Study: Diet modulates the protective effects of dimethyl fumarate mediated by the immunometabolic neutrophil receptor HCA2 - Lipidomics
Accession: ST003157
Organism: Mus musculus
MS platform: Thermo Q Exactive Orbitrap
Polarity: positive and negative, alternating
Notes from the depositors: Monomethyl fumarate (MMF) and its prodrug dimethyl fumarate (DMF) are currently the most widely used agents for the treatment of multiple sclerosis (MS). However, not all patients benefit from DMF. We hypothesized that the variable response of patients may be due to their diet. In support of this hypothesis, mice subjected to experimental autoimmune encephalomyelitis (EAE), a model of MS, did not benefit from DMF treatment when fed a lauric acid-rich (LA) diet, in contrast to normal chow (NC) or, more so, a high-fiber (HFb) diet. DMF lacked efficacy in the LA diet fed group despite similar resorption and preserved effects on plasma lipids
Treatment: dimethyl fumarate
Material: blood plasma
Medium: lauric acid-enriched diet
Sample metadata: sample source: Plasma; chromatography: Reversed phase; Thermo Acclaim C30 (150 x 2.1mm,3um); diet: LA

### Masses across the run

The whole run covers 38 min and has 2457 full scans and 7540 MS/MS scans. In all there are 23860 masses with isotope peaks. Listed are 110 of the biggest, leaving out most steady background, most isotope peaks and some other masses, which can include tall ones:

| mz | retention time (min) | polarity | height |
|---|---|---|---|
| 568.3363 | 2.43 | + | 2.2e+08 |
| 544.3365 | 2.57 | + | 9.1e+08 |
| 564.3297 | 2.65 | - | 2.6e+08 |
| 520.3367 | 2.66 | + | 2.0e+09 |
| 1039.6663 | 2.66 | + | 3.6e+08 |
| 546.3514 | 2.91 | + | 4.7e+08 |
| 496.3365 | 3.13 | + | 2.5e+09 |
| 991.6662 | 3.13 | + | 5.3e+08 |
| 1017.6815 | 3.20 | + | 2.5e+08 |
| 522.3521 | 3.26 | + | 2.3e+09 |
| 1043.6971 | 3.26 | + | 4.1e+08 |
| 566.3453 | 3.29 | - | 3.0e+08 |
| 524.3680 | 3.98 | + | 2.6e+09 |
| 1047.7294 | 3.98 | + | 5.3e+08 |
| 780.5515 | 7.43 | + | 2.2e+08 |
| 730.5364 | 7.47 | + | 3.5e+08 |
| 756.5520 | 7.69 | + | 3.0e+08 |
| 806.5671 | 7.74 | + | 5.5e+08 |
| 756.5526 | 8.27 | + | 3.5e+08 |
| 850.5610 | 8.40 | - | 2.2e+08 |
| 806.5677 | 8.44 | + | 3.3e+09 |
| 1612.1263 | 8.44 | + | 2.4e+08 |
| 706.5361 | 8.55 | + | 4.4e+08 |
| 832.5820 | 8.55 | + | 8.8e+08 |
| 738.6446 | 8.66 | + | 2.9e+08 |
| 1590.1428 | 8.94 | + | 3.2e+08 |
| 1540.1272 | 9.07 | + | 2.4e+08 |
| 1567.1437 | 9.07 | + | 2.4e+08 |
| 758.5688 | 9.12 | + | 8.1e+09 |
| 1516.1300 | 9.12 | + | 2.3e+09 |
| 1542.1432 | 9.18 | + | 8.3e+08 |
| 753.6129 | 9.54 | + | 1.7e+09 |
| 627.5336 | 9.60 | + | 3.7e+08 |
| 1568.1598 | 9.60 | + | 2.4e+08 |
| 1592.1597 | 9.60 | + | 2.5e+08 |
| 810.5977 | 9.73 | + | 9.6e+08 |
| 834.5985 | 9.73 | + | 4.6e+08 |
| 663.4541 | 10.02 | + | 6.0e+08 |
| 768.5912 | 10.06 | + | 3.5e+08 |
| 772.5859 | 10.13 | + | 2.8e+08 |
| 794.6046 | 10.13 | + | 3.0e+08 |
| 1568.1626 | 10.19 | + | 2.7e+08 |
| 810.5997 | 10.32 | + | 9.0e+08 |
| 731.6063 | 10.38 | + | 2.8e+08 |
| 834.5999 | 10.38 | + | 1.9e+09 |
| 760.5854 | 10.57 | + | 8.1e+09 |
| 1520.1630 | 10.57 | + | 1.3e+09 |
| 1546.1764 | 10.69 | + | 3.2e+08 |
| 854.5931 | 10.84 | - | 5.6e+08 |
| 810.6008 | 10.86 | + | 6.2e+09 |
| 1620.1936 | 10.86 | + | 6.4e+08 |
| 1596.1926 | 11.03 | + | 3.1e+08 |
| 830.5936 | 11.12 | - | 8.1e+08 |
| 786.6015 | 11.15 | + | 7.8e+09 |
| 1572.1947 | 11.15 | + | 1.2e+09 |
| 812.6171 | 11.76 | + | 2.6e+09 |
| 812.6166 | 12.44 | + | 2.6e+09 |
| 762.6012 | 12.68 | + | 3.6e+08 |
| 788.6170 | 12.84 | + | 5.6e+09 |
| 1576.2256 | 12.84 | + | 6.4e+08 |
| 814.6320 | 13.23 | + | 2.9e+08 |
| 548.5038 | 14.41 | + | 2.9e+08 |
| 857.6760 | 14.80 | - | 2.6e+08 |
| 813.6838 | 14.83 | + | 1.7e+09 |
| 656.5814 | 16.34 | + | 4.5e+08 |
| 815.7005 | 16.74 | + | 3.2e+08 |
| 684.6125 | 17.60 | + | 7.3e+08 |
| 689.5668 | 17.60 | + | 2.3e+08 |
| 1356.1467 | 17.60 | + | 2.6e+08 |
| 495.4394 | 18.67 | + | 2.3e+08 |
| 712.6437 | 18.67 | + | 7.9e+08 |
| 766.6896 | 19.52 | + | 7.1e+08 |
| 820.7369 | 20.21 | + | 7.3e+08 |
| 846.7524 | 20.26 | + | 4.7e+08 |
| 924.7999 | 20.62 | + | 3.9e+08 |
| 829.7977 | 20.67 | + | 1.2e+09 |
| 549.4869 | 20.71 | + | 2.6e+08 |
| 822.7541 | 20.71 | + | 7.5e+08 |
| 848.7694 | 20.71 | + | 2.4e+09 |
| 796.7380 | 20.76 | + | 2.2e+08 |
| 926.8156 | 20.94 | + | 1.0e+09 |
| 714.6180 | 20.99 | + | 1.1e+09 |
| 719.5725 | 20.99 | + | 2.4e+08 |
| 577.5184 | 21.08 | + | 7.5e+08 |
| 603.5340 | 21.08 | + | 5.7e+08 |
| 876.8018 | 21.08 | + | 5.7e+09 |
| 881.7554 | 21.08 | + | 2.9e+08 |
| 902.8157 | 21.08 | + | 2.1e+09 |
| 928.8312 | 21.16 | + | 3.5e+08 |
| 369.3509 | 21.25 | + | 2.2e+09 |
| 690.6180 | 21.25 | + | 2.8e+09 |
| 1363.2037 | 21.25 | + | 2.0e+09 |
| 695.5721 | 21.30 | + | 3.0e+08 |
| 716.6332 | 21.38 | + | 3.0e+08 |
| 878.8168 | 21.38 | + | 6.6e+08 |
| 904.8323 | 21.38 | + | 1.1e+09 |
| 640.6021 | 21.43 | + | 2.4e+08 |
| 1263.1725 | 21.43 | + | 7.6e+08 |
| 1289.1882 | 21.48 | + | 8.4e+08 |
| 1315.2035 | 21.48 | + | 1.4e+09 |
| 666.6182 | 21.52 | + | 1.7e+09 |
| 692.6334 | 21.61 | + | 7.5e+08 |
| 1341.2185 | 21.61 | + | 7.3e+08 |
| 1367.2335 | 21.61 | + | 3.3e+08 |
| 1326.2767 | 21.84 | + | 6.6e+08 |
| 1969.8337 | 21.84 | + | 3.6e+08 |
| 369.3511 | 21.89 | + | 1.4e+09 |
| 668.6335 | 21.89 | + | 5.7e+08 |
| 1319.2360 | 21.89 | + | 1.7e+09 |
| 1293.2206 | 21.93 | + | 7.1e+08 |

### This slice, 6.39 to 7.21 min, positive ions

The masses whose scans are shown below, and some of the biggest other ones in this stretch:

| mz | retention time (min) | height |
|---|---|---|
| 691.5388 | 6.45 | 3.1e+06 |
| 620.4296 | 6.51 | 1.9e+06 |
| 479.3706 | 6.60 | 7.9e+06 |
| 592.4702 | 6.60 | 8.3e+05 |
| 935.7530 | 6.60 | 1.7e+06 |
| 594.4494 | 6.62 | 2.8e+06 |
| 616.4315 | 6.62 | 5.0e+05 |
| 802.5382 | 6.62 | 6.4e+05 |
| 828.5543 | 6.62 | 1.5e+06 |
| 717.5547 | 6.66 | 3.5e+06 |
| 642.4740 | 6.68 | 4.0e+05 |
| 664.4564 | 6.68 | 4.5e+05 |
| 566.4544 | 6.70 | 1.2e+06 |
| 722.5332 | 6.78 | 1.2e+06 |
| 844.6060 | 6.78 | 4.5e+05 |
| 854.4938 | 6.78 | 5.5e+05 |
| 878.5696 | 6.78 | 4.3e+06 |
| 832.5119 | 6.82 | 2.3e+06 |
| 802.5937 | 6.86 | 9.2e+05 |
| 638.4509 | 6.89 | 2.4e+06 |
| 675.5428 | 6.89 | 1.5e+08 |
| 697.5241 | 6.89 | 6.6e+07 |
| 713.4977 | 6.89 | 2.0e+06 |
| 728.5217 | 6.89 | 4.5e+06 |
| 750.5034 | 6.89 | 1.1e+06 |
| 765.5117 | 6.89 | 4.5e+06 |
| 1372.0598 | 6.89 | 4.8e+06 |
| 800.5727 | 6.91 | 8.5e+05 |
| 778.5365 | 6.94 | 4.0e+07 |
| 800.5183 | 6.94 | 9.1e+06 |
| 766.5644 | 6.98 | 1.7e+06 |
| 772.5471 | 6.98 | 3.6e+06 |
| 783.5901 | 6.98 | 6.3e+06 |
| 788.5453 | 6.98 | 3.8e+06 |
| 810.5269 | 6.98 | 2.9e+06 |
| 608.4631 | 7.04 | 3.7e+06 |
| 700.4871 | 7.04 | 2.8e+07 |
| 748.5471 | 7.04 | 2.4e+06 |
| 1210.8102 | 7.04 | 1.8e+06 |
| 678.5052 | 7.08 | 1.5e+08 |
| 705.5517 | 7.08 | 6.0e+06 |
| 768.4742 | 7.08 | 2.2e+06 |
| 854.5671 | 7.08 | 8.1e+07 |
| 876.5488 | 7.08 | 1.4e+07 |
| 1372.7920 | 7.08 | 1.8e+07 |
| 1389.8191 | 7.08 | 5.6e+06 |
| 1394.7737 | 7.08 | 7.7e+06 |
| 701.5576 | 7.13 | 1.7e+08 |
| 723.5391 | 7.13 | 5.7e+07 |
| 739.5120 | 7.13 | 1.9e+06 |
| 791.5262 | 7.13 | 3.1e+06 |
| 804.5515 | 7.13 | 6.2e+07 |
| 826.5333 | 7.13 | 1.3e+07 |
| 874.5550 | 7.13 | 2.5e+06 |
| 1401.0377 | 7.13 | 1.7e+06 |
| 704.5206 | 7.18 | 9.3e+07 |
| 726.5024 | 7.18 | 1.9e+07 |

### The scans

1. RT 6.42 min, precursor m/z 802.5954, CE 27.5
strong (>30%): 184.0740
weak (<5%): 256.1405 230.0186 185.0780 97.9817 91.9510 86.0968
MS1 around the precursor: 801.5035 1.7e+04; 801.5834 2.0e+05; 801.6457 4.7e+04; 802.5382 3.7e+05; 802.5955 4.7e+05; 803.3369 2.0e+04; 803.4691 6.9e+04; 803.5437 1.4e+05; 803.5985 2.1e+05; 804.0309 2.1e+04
Likely the lipid PC 36:2;O (C44H84NO9P, [M+H]+). A better scan would help confirm this.
Peak formulas, by exact mass:
184.0740 C5H15NO4P+

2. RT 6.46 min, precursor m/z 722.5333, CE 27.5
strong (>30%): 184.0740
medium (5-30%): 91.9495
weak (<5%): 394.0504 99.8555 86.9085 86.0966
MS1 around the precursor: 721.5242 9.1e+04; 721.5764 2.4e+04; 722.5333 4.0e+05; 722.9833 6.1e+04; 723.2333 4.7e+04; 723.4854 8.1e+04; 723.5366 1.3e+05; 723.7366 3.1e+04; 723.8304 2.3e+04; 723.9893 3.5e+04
Tentatively the lipid PC 30:0;O (C38H76NO9P, [M+H]+).
Peak formulas, by exact mass:
184.0740 C5H15NO4P+

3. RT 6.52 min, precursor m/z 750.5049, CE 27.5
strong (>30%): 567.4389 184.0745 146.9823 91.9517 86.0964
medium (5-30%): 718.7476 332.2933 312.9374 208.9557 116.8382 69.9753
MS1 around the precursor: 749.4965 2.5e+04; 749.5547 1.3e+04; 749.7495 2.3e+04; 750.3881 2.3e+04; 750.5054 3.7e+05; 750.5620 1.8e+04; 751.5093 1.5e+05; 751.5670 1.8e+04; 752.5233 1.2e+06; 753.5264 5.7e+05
Ion C40H74NNaO8P+, likely [M+Na]+ of C40H74NO8P; structure open. Likely class: Glycerophospholipids. A better scan would help confirm this.
Peak formulas, by exact mass:
146.9823 C2H5NaO4P+
86.0964 C5H12N+

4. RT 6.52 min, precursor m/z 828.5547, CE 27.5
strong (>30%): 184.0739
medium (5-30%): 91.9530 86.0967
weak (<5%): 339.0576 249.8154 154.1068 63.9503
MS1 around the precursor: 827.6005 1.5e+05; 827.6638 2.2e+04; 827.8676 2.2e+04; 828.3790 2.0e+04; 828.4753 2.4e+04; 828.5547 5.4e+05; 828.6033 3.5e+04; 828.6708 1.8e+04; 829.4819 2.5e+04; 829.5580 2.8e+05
Fragments are those of a phosphatidylcholine. Mass fits PC 40:9, C48H78NO8P, as [M+H]+. Only the total of carbons and double bonds is known.
Peak formulas, by exact mass:
184.0739 C5H15NO4P+
86.0967 C5H12N+

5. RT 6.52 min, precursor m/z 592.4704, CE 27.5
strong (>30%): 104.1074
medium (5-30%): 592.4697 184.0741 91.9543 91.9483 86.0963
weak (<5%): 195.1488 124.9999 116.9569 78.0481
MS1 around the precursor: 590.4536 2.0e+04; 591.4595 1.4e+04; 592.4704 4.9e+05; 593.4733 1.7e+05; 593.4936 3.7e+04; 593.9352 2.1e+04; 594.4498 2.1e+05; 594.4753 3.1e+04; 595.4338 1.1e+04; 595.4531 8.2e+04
Lipid LPC O-24:1 (C32H66NO6P, [M+H]+); chains and positions are not fixed.
Peak formulas, by exact mass:
592.4697 C32H67NO6P+ (precursor)
184.0741 C5H15NO4P+
104.1074 C5H14NO+
86.0963 C5H12N+

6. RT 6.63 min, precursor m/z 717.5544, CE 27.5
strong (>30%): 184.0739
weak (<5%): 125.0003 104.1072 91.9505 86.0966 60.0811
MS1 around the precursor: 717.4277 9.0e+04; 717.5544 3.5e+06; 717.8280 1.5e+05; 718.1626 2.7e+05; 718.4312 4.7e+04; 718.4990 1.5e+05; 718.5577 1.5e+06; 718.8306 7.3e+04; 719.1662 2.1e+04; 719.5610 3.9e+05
Ion C39H78N2O7P+, likely [M+H]+ of C39H77N2O7P; structure open.
Peak formulas, by exact mass:
184.0739 C5H15NO4P+
86.0966 C5H12N+

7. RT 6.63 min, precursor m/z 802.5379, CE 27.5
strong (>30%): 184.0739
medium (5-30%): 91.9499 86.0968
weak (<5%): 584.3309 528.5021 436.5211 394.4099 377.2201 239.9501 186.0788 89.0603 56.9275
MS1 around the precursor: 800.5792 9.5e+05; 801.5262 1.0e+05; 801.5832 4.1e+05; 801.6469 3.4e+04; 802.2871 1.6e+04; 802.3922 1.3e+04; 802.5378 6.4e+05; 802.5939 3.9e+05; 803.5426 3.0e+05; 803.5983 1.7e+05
Level 3: PC 38:8 | C46H76NO8P | [M+H]+.
Peak formulas, by exact mass:
184.0739 C5H15NO4P+
86.0968 C5H12N+

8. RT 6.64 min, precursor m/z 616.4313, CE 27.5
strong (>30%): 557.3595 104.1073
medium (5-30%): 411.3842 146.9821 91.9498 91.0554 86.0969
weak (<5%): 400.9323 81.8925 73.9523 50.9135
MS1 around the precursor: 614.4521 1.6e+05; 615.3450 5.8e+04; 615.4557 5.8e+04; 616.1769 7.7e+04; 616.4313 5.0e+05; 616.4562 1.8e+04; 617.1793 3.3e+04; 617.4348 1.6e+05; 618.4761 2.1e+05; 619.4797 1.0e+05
Best ion formula, uncertain: C31H64NNaO7P+. Likely class: Glycerophospholipids.
Peak formulas, by exact mass:
557.3595 C28H55NaO7P+ (loss of C3H9N)
411.3842 C26H51O3+
146.9821 C2H5NaO4P+
104.1073 C5H14NO+
91.0554 C7H7+
86.0969 C5H12N+

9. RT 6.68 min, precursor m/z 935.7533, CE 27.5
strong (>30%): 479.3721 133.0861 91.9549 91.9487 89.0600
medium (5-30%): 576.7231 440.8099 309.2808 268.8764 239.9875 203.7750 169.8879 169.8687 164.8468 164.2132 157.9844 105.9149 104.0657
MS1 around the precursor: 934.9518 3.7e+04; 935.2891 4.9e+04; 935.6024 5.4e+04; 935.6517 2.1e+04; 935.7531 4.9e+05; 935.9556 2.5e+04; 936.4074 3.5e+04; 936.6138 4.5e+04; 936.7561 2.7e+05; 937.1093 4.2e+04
Best ion formula, uncertain: C54H104NaO10+. Another ion of the same compound would help confirm this. Much of the strong signal is not assigned to this ion.

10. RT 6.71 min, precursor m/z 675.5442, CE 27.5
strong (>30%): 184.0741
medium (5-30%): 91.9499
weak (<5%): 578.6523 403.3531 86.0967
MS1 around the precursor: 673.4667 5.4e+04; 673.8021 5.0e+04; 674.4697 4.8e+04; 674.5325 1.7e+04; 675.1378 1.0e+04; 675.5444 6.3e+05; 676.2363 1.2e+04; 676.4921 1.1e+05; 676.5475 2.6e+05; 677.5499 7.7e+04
Fragments are those of a sphingomyelin. Mass fits SM 32:1;O2, C37H75N2O6P, as [M+H]+. Only the total of carbons and double bonds is known.
Peak formulas, by exact mass:
184.0741 C5H15NO4P+

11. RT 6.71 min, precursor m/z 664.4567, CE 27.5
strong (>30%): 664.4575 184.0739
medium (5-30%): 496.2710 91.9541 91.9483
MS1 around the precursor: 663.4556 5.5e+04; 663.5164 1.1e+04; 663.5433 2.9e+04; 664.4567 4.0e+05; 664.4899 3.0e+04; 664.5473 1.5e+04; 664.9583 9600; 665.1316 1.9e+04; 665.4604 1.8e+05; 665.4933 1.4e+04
Best ion formula, uncertain: C34H67NO9P+. A better scan would help confirm this.
Peak formulas, by exact mass:
664.4575 C34H67NO9P+ (precursor)
496.2710 C22H43NO9P+
184.0739 C5H15NO4P+

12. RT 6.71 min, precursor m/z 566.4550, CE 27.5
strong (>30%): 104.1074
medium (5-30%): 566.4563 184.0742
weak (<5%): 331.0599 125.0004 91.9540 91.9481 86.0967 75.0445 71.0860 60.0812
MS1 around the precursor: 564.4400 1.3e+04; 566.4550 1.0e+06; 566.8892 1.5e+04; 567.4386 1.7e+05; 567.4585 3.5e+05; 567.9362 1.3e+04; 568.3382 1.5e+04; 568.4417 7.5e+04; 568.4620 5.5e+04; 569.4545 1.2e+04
The ion is C30H65NO6P+.
Peak formulas, by exact mass:
566.4563 C30H65NO6P+ (precursor)
184.0742 C5H15NO4P+
104.1074 C5H14NO+
86.0967 C5H12N+

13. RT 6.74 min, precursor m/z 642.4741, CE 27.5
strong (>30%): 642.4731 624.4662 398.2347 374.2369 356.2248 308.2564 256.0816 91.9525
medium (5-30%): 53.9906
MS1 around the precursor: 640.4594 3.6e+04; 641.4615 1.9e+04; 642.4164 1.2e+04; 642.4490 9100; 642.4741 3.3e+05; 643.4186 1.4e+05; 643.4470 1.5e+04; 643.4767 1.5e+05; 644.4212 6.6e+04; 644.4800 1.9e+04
The ion is C34H69NNaO6S+. Another ion of the same compound would help confirm this.
Peak formulas, by exact mass:
642.4731 C34H69NNaO6S+ (precursor)
624.4662 C34H67NNaO5S+ (loss of H2O)
398.2347 C19H37NNaO4S+
356.2248 C17H35NNaO3S+
308.2564 C17H35NNaO2+

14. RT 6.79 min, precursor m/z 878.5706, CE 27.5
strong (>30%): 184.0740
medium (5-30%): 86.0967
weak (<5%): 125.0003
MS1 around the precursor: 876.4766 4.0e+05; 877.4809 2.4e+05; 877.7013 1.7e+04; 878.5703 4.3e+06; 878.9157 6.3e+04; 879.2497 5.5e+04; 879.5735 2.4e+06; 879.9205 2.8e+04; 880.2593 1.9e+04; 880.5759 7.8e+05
Likely the lipid PC 44:12 (C52H80NO8P, [M+H]+).
Peak formulas, by exact mass:
184.0740 C5H15NO4P+
86.0967 C5H12N+

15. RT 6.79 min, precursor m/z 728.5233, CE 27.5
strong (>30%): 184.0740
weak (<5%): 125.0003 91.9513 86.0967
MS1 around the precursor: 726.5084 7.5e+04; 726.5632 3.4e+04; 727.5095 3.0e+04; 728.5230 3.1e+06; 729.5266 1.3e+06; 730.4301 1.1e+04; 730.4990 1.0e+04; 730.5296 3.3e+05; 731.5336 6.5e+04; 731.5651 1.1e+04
This mass peaks at the same time as that of scan 3, and the two masses fit one molecule, C40H74NO8P, as [M+Na]+ there and [M+H]+ here. Lipid PC 32:3 (C40H74NO8P, [M+H]+); chains and positions are not fixed.
Peak formulas, by exact mass:
184.0740 C5H15NO4P+

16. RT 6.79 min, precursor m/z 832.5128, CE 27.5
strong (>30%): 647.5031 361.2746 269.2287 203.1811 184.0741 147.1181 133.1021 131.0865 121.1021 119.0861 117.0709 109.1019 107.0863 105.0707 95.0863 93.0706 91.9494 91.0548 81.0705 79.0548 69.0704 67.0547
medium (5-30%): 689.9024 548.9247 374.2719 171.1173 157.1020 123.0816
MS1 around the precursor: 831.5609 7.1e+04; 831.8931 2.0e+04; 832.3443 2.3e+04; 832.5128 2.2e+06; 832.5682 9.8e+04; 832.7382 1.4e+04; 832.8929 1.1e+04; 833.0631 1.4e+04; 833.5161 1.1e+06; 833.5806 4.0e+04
Level 3: PS 40:8 | C46H74NO10P | [M+H]+.
Peak formulas, by exact mass:
374.2719 C23H36NO3+
361.2746 C23H37O3+
269.2287 C20H29+
203.1811 C15H23+
171.1173 C13H15+
157.1020 C12H13+
147.1181 C11H15+
133.1021 C10H13+
131.0865 C10H11+
123.0816 C8H11O+
121.1021 C9H13+
119.0861 C9H11+
117.0709 C9H9+
109.1019 C8H13+
107.0863 C8H11+
105.0707 C8H9+
95.0863 C7H11+
93.0706 C7H9+
91.0548 C7H7+
81.0705 C6H9+
79.0548 C6H7+
69.0704 C5H9+
67.0547 C5H7+

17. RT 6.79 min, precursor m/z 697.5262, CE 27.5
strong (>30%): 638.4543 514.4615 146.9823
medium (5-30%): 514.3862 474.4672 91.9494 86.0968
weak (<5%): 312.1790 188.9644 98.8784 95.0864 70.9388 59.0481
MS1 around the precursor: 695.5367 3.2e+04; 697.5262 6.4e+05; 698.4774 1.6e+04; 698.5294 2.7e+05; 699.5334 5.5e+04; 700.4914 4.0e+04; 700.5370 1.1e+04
Appears at about the same time as scan 10, and together they fit one molecule, C37H75N2O6P, as [M+H]+ there and [M+Na]+ here. Lipid SM 32:1;O2 (C37H75N2O6P, [M+Na]+); chains and positions are not fixed.
Peak formulas, by exact mass:
638.4543 C34H66NNaO6P+ (loss of C3H9N)
146.9823 C2H5NaO4P+
86.0968 C5H12N+

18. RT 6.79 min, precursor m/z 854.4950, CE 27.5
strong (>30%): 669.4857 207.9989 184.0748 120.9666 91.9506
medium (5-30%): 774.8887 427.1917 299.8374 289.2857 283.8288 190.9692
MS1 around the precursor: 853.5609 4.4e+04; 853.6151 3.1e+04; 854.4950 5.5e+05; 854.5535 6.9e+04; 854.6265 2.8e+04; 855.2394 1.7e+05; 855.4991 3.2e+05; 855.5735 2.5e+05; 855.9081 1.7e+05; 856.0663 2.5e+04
Comes out with scan 16, and together they fit one molecule, C46H74NO10P, as [M+H]+ there and [M+Na]+ here. That would make the ion C46H74NNaO10P+.
Peak formulas, by exact mass:
207.9989 C3H8NNaO6P+

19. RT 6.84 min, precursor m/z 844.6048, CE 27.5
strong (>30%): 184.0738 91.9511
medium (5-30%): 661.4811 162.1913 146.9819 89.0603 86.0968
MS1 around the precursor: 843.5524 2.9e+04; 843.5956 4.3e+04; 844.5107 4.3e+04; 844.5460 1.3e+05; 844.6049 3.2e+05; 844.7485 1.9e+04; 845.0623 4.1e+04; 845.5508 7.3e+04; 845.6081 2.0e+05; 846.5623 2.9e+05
Tentatively the lipid PS 40:2 (C46H86NO10P, [M+H]+).
Peak formulas, by exact mass:
661.4811 C36H70O8P+
184.0738 C5H15NO4P+
86.0968 C5H12N+

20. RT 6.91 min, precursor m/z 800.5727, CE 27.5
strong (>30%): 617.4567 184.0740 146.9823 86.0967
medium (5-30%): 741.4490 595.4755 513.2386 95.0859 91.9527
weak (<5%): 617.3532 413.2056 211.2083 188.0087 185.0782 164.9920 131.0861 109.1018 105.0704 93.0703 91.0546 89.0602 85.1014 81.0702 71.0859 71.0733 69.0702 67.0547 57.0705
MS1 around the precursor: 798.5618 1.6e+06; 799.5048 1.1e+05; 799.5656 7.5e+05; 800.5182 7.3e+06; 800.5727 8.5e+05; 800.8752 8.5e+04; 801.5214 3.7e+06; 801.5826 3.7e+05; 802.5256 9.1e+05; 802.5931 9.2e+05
The ion is C44H83NO9P+.
Peak formulas, by exact mass:
617.4567 C34H66O7P+
184.0740 C5H15NO4P+
95.0859 C7H11+
86.0967 C5H12N+

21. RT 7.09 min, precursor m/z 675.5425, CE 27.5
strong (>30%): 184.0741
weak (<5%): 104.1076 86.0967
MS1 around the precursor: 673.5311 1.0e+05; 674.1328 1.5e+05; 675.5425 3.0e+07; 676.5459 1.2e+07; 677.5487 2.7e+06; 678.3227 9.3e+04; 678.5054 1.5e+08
Ion C37H76N2O6P+, likely [M+H]+ of C37H75N2O6P; structure open.
Peak formulas, by exact mass:
184.0741 C5H15NO4P+

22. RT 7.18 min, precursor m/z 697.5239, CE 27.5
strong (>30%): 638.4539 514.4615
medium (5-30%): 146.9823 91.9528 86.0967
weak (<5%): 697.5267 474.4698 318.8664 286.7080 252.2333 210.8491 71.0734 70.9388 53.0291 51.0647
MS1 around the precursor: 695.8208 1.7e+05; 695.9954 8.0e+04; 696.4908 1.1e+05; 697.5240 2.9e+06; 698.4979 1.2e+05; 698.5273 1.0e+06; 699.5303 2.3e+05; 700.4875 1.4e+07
This mass peaks at the same time as that of scan 10, and the two masses fit one molecule, C37H75N2O6P, as [M+H]+ there and [M+Na]+ here. Lipid SM 32:1;O2 (C37H75N2O6P, [M+Na]+); chains and positions are not fixed.
Peak formulas, by exact mass:
697.5267 C37H75N2NaO6P+ (precursor)
638.4539 C34H66NNaO6P+ (loss of C3H9N)
146.9823 C2H5NaO4P+
86.0967 C5H12N+

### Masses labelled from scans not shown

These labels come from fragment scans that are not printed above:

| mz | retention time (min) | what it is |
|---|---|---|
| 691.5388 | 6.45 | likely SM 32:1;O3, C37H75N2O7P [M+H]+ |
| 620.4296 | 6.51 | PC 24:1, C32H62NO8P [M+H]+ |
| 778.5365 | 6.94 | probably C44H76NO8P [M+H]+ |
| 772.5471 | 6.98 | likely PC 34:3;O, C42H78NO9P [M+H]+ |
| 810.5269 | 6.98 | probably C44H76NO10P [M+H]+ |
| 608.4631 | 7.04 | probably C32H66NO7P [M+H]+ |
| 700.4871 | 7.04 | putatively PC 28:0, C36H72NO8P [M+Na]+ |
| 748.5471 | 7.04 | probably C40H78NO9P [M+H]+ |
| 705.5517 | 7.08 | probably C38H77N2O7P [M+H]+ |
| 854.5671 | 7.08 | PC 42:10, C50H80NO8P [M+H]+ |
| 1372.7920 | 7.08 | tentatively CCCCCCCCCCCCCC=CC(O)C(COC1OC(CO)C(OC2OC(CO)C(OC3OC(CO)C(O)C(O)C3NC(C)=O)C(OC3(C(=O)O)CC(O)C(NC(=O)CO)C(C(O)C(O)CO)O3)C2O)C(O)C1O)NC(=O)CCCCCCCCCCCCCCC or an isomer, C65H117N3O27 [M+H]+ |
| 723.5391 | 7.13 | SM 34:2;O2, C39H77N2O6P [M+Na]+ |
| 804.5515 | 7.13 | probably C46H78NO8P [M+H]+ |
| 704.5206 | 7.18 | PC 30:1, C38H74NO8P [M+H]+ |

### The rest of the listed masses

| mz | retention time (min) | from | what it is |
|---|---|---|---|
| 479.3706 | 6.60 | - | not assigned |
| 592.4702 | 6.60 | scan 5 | LPC O-24:1, C32H66NO6P [M+H]+ |
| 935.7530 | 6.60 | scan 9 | tentatively C54H104NaO10+ (the spectrum may be mixed) |
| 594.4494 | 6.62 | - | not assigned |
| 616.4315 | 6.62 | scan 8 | tentatively C31H64NNaO7P+ |
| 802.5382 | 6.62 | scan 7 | PC 38:8, C46H76NO8P [M+H]+ |
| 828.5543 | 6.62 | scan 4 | PC 40:9, C48H78NO8P [M+H]+ |
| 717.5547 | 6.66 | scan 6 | probably C39H77N2O7P [M+H]+ |
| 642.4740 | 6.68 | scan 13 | probably C34H69NNaO6S+ |
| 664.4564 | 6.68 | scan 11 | tentatively C34H67NO9P+ |
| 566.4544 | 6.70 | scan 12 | C30H65NO6P+ |
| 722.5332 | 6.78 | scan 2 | tentatively PC 30:0;O, C38H76NO9P [M+H]+ |
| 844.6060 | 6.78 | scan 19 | tentatively PS 40:2, C46H86NO10P [M+H]+ |
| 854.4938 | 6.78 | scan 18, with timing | probably [M+Na]+ of the molecule that gives 832.5119 (PS 40:8) |
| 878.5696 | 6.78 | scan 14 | likely PC 44:12, C52H80NO8P [M+H]+ |
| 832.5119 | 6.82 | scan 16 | PS 40:8, C46H74NO10P [M+H]+ |
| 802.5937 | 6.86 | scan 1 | likely PC 36:2;O, C44H84NO9P [M+H]+ |
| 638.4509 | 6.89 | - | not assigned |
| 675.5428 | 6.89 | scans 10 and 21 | SM 32:1;O2, C37H75N2O6P [M+H]+ |
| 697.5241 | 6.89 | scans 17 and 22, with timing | probably [M+Na]+ of the molecule that gives 675.5428 (SM 32:1;O2) |
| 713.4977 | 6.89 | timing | probably [M+K]+ of the molecule that gives 675.5428 (SM 32:1;O2) |
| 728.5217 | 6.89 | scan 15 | PC 32:3, C40H74NO8P [M+H]+ |
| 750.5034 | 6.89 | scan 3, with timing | probably [M+Na]+ of the molecule that gives 728.5217 (PC 32:3) |
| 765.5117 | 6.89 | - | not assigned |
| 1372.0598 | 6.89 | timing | probably [2M+Na]+ of the molecule that gives 675.5428 (SM 32:1;O2) |
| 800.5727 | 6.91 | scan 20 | C44H83NO9P+ |
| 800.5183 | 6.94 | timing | probably [M+Na]+ of the molecule that gives 778.5365 (C44H76NO8P) |
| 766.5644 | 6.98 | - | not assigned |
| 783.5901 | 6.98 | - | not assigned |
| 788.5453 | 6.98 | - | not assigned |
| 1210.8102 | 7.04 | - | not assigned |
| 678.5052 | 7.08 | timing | probably [M+H]+ of the molecule that gives 700.4871 (putatively PC 28:0) |
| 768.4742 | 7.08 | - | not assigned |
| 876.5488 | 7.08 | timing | probably [M+Na]+ of the molecule that gives 854.5671 (PC 42:10) |
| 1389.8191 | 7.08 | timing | probably [M+NH4]+ of the molecule that gives 1372.7920 (C65H117N3O27) |
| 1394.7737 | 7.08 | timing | probably [M+Na]+ of the molecule that gives 1372.7920 (C65H117N3O27) |
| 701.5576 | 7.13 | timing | probably [M+H]+ of the molecule that gives 723.5391 (SM 34:2;O2) |
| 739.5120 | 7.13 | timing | probably [M+K]+ of the molecule that gives 723.5391 (SM 34:2;O2) |
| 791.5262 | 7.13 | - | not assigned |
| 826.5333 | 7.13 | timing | probably [M+Na]+ of the molecule that gives 804.5515 (C46H78NO8P) |
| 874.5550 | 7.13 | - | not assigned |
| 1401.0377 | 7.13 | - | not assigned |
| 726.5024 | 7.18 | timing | probably [M+Na]+ of the molecule that gives 704.5206 (PC 30:1) |

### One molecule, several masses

- At 6.82 min, 2 masses probably come from one molecule, PS 40:8 (C46H74NO10P): 832.5119 [M+H]+ and 854.4938 [M+Na]+.
- At 6.89 min, 4 masses probably come from one molecule, SM 32:1;O2 (C37H75N2O6P): 675.5428 [M+H]+, 697.5241 [M+Na]+, 713.4977 [M+K]+ and 1372.0598 [2M+Na]+.
- At 6.89 min, 2 masses probably come from one molecule, PC 32:3 (C40H74NO8P): 728.5217 [M+H]+ and 750.5034 [M+Na]+.
- At 6.94 min, 2 masses probably come from one molecule, C44H76NO8P: 778.5365 [M+H]+ and 800.5183 [M+Na]+.
- At 7.04 min, 2 masses probably come from one molecule, putatively PC 28:0 (C36H72NO8P): 700.4871 [M+Na]+ and 678.5052 [M+H]+.
- At 7.08 min, 2 masses probably come from one molecule, PC 42:10 (C50H80NO8P): 854.5671 [M+H]+ and 876.5488 [M+Na]+.
- At 7.08 min, 3 masses probably come from one molecule, tentatively CCCCCCCCCCCCCC=CC(O)C(COC1OC(CO)C(OC2OC(CO)C(OC3OC(CO)C(O)C(O)C3NC(C)=O)C(OC3(C(=O)O)CC(O)C(NC(=O)CO)C(C(O)C(O)CO)O3)C2O)C(O)C1O)NC(=O)CCCCCCCCCCCCCCC or an isomer (C65H117N3O27): 1372.7920 [M+H]+, 1394.7737 [M+Na]+ and 1389.8191 [M+NH4]+.
- At 7.13 min, 3 masses probably come from one molecule, SM 34:2;O2 (C39H77N2O6P): 723.5391 [M+Na]+, 701.5576 [M+H]+ and 739.5120 [M+K]+.
- At 7.13 min, 2 masses probably come from one molecule, C46H78NO8P: 804.5515 [M+H]+ and 826.5333 [M+Na]+.
- At 7.18 min, 2 masses probably come from one molecule, PC 30:1 (C38H74NO8P): 704.5206 [M+H]+ and 726.5024 [M+Na]+.